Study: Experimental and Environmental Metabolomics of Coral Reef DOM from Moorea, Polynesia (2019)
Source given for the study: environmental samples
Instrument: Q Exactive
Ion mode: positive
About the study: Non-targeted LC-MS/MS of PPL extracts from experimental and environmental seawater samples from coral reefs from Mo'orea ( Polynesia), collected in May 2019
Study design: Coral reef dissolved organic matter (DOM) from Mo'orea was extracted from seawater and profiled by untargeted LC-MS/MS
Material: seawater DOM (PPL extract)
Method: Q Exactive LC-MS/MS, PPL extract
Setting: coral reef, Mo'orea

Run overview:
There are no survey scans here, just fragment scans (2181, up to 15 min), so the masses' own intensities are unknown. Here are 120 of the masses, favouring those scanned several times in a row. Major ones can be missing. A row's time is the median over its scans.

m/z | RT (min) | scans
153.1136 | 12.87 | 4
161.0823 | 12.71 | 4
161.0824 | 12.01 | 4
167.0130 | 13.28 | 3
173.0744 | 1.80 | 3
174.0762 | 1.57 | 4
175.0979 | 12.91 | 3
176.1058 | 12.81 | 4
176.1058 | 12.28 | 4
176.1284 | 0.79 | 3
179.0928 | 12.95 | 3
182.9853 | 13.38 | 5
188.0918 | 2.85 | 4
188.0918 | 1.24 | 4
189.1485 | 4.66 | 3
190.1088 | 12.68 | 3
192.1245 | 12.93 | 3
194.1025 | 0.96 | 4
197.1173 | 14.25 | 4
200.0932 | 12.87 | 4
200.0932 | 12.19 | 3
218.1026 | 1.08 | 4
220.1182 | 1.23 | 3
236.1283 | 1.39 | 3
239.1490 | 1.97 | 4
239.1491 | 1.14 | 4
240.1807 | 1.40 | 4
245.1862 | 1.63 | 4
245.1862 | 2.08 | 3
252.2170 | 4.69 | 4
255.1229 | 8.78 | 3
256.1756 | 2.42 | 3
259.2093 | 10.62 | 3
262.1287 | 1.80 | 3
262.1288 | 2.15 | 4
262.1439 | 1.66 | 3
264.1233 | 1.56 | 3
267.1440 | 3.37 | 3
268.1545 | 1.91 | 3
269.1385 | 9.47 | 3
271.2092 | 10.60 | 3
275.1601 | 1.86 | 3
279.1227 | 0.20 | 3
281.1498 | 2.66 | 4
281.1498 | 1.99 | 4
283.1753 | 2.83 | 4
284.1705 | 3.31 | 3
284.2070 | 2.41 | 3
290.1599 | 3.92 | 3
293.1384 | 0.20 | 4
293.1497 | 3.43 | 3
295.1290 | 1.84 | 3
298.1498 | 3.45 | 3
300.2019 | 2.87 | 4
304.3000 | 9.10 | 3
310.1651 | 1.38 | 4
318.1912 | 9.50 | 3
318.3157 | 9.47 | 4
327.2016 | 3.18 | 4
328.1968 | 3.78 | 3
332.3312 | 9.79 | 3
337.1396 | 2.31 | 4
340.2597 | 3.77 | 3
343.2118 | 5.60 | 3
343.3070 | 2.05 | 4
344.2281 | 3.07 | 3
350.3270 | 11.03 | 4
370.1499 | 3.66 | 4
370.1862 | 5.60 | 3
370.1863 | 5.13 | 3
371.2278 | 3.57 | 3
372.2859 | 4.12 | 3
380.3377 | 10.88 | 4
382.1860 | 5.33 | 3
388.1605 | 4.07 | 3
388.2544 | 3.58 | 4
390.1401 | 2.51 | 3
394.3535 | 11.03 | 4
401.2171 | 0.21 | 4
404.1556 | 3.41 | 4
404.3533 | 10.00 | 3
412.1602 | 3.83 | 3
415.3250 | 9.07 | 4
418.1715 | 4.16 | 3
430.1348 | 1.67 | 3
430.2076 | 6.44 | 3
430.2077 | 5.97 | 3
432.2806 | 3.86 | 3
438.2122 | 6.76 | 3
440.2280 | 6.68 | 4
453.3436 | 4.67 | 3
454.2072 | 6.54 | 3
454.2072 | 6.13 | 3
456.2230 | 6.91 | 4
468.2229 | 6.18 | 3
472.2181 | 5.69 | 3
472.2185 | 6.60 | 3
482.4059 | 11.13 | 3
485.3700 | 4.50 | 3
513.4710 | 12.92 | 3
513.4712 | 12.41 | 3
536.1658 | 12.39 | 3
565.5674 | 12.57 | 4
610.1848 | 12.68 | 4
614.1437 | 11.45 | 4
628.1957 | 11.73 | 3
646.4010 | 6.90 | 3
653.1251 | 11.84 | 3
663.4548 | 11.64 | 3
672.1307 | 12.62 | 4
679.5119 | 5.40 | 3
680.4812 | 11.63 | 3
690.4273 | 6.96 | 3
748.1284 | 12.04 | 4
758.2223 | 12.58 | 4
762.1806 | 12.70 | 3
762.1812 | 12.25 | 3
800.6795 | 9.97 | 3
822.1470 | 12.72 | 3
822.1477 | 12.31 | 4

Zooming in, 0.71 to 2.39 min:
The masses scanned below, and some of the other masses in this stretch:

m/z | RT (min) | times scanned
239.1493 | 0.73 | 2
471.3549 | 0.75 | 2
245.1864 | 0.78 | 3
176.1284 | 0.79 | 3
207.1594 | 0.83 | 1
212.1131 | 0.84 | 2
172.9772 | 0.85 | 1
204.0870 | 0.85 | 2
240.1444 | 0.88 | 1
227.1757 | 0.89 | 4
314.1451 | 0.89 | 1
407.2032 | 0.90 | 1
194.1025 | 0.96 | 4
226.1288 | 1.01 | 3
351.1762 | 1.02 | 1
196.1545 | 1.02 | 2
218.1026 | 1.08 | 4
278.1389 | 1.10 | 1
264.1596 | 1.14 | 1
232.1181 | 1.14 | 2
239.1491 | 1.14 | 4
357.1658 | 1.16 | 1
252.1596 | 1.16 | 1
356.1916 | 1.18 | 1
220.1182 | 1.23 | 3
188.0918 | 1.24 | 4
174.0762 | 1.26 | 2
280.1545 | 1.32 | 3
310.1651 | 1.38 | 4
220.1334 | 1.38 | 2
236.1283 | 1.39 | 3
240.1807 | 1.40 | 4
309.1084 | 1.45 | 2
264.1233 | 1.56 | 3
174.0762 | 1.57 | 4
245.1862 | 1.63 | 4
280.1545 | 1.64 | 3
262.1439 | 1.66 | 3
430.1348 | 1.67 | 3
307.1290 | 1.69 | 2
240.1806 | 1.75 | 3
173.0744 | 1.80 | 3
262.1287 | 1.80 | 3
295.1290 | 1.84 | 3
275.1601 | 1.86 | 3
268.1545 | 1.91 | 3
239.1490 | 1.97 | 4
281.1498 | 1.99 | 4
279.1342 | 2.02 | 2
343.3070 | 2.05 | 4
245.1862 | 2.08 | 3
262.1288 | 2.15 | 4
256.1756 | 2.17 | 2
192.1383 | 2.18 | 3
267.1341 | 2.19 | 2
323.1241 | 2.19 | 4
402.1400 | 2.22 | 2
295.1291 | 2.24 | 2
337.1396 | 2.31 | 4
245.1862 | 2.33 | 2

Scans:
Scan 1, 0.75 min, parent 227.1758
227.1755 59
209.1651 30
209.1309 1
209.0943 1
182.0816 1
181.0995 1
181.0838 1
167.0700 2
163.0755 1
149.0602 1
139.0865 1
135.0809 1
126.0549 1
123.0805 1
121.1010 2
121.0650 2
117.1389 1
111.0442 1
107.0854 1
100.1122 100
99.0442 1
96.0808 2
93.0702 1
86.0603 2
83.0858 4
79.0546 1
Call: Ion formula C12H23N2O2+; adduct and structure open. (p = 1.00)

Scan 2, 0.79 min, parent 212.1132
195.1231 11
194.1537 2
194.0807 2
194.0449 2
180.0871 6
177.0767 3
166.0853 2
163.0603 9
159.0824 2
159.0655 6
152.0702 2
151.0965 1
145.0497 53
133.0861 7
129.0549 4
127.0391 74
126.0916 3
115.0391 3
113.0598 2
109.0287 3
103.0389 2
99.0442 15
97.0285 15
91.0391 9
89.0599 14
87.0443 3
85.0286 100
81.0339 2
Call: Ion C7H18NO6+, likely [M+NH4]+ of C7H14O6; structure open. (p = 0.99)

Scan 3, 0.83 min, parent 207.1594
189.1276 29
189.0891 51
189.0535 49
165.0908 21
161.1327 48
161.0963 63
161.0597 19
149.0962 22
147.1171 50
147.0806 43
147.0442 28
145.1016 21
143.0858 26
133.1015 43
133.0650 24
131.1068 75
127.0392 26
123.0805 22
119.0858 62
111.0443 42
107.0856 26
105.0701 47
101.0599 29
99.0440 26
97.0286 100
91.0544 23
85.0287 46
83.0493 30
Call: By mass alone: 131.1068 C7H15O2+.

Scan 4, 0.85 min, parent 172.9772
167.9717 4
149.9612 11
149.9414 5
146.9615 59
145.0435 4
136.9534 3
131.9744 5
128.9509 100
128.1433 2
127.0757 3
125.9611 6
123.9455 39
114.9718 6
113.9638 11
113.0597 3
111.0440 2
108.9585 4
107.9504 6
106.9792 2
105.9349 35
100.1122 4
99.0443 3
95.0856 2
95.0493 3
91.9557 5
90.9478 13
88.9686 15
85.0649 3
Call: Reads as inorganic or metal-containing ion. (p = 0.80)

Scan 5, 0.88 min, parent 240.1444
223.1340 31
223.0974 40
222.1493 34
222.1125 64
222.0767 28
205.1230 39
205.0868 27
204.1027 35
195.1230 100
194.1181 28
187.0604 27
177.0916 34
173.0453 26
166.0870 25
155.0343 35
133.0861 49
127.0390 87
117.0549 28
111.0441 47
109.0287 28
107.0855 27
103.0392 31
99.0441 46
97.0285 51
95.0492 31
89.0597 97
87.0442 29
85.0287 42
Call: Precursor loses CH3NO to 195.1230. Best ion formula, uncertain: C9H22NO6+. This spectrum alone may not be enough to confirm it. (p = 0.79)

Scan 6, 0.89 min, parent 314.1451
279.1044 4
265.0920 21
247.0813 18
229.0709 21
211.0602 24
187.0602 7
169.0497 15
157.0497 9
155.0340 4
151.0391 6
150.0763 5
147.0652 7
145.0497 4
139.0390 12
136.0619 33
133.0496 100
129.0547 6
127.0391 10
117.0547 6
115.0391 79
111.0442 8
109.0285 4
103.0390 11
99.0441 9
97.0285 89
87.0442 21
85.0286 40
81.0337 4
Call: Ion C11H24NO9+, likely [M+NH4]+ of C11H20O9; structure open. (p = 0.98) Class: Organooxygen compounds.

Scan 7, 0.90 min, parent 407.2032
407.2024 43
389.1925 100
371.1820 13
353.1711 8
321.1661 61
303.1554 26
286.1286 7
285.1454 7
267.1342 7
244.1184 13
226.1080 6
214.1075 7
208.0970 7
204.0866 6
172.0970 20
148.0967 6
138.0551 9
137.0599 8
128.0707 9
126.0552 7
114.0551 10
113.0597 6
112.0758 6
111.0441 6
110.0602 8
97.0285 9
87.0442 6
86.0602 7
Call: Formula C17H30N2O9 ([M+H]+), rings plus double bonds: 4. No structure assigned.

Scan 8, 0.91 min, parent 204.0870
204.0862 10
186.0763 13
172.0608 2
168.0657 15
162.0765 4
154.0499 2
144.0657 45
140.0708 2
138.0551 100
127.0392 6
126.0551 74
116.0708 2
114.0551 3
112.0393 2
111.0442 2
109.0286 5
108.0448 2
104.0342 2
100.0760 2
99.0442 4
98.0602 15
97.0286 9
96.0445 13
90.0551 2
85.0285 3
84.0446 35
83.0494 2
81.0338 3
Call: Ion formula C8H14NO5+; adduct and structure open. (p = 1.00) Class: Organooxygen compounds. May be an in-source fragment.

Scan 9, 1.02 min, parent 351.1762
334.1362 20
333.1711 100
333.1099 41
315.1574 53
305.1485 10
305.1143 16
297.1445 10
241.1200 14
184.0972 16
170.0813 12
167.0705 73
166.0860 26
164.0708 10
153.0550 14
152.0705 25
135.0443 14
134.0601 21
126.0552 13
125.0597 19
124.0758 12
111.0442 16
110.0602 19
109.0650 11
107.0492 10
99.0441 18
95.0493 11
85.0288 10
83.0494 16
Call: Best ion formula, uncertain: C14H27N2O8+. This ion alone may not settle the call. (p = 0.55)

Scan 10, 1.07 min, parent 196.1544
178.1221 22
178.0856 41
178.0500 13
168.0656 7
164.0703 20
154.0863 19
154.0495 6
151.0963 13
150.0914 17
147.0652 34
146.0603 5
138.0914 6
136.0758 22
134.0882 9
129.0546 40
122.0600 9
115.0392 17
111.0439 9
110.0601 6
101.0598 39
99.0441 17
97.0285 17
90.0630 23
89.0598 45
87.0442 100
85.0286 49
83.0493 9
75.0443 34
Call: Precursor loses C2H7N to 151.0963. Best ion formula, uncertain: C8H22NO4+. (p = 0.53)

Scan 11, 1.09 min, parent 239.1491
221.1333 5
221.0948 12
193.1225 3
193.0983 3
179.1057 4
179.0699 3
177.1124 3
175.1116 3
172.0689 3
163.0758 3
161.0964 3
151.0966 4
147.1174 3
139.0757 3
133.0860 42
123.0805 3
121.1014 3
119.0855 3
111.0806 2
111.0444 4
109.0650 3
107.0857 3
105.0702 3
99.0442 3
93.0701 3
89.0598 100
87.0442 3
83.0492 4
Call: [M+H]+ of C10H22O6, probably pentaethylene glycol, OCCOCCOCCOCCOCCO. (p = 0.80). Class: Organooxygen compounds.
Ranked candidates for C10H22O6 [M+H]+:
pentaethylene glycol, OCCOCCOCCOCCOCCO (80%)
other (20%)

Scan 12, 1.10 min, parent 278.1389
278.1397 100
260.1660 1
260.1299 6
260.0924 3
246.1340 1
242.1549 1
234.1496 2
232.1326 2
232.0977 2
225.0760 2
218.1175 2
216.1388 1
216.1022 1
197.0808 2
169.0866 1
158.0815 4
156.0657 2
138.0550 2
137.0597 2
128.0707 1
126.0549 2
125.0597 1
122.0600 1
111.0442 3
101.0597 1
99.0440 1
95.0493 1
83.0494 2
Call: Precursor loses CO2 to 234.1496, CH2O2 to 232.1326, C2H6O to 232.0977, C2H4O2 to 218.1175. Ion formula C15H20NO4+; adduct and structure open. (p = 0.97)

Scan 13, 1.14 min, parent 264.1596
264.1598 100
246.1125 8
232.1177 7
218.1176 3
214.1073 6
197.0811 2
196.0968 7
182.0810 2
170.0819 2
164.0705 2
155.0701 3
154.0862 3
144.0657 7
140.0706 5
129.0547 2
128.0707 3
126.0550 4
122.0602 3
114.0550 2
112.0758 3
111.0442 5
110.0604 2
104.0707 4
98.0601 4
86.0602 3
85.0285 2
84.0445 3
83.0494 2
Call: Precursor loses C2H6O to 218.1176, C5H8 to 196.0968. Ion C15H22NO3+, likely [M+H]+ of C15H21NO3; structure open. (p = 0.73).
Ranked candidates for C15H21NO3 [M+H]+:
CC(C)=CCCC(C)C1=C(N)C(O)=C(C)C(=O)C1=O (18%)
other (82%)

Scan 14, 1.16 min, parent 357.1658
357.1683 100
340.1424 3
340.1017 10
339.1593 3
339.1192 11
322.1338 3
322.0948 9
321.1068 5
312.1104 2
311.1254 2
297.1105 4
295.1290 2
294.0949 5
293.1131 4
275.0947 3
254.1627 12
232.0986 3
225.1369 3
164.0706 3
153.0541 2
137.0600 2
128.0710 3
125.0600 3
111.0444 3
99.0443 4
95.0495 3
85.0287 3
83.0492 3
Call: By mass alone: 111.0444 C6H7O2+, 99.0443 C5H7O2+, 95.0495 C6H7O+, 85.0287 C4H5O2+, 83.0492 C5H7O+.

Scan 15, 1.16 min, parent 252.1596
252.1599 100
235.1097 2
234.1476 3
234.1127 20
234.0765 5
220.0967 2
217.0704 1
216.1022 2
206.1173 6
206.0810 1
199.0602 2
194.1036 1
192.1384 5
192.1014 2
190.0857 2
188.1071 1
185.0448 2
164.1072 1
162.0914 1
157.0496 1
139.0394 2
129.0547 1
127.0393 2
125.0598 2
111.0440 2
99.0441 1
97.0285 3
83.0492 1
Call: Precursor loses C2H6O to 206.1173, C2H4O2 to 192.1384. Best ion formula, uncertain: C14H22NO3+.

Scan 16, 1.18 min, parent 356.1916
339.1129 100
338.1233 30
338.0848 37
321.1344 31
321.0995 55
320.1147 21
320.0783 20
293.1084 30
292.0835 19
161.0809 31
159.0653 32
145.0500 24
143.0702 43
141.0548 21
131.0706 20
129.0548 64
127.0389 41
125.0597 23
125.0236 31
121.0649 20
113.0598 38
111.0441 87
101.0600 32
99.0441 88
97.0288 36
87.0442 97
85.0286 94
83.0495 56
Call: Ion C14H30NO9+, likely [M+NH4]+ of C14H26O9; structure open. (p = 0.91)

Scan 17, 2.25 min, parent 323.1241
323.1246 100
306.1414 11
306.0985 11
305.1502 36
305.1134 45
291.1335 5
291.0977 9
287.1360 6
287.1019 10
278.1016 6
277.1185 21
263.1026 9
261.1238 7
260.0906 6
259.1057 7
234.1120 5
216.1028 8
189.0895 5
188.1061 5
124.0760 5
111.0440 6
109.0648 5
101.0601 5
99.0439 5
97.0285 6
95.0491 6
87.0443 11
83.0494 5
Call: Ion formula C15H19N2O6+; adduct and structure open. (p = 0.99)

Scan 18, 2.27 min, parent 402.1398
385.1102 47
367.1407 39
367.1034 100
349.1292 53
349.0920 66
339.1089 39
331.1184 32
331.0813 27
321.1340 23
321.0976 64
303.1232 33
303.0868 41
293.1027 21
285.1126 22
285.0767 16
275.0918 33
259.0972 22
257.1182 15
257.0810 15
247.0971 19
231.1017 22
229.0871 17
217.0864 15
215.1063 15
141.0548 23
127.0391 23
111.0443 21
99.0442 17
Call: Ion C17H24NO10+, likely [M+NH4]+ of C17H20O10; structure open. (p = 0.98)

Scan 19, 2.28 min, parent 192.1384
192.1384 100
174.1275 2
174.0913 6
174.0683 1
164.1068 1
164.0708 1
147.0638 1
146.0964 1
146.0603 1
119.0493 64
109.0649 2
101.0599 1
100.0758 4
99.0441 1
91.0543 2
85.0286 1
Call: Ion formula C12H18NO+; adduct and structure open. (p = 1.00) Class: Benzene and substituted derivatives.

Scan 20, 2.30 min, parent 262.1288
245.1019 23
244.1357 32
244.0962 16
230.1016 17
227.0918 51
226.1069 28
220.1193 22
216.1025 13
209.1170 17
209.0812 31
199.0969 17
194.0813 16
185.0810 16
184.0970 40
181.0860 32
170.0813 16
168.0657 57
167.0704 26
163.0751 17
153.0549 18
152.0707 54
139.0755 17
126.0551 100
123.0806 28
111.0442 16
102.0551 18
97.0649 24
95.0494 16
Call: Ion formula C11H20NO6+; adduct and structure open. (p = 0.93)

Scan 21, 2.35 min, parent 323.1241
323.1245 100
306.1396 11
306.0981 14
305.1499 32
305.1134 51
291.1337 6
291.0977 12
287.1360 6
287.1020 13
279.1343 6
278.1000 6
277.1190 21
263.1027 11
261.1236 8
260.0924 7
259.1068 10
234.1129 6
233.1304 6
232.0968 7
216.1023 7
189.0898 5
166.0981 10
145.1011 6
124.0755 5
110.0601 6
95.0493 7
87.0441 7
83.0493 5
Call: Ion formula C15H19N2O6+; adduct and structure open. (p = 0.99)

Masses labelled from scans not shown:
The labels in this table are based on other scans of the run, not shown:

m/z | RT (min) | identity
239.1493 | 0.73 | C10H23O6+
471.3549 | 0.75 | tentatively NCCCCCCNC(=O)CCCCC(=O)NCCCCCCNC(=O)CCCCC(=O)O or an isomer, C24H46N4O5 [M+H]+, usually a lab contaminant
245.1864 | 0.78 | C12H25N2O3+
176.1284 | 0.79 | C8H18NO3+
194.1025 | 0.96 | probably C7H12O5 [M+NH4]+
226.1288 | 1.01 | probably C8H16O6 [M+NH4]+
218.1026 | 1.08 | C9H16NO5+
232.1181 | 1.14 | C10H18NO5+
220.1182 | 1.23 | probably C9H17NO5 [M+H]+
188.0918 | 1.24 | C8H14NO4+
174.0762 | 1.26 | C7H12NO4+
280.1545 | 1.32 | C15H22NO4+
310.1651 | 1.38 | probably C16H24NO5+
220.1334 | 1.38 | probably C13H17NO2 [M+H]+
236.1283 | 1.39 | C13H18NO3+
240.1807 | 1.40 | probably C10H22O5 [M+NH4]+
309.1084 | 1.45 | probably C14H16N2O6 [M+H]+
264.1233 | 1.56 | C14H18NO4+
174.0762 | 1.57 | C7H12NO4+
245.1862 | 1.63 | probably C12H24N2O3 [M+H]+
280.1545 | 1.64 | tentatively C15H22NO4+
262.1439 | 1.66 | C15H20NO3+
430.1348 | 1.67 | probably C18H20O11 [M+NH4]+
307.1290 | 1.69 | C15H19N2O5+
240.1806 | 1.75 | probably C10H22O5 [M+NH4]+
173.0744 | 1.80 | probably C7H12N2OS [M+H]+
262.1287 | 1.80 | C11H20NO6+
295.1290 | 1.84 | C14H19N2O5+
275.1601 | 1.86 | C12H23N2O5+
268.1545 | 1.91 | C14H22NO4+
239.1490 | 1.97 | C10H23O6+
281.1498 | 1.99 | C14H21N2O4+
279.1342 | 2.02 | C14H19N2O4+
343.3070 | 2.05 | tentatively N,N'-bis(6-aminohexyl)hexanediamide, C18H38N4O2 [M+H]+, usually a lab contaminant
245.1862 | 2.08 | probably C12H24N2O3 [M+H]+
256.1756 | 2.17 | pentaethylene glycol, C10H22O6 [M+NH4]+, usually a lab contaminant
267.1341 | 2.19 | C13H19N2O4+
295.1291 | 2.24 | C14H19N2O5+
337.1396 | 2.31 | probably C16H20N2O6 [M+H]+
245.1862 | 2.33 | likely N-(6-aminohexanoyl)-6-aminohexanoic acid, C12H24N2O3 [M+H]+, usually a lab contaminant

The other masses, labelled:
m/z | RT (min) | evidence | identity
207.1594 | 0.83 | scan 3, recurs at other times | unassigned (perhaps background, or a peak's tail)
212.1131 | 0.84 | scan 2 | probably C7H14O6 [M+NH4]+
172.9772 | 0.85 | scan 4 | probably an inorganic or metal-containing ion
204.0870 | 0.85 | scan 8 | C8H14NO5+
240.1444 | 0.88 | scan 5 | tentatively C9H22NO6+
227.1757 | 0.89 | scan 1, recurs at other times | C12H23N2O2+ (perhaps background, or a peak's tail)
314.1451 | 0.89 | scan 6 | probably C11H20O9 [M+NH4]+
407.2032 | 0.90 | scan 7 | probably C17H30N2O9 [M+H]+
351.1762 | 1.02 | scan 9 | tentatively C14H27N2O8+
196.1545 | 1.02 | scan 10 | tentatively C8H22NO4+
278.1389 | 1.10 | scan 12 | C15H20NO4+
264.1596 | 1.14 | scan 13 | probably C15H21NO3 [M+H]+
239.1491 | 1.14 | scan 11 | likely pentaethylene glycol, C10H22O6 [M+H]+, usually a lab contaminant
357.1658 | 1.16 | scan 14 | unassigned
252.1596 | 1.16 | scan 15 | tentatively C14H22NO3+
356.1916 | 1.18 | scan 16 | probably C14H26O9 [M+NH4]+
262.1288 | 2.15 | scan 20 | C11H20NO6+
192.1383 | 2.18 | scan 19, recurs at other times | C12H18NO+ (perhaps background, or a peak's tail)
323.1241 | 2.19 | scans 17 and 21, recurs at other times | C15H19N2O6+ (perhaps background, or a peak's tail)
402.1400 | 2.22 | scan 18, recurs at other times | probably C17H20O10 [M+NH4]+ (perhaps background, or a peak's tail)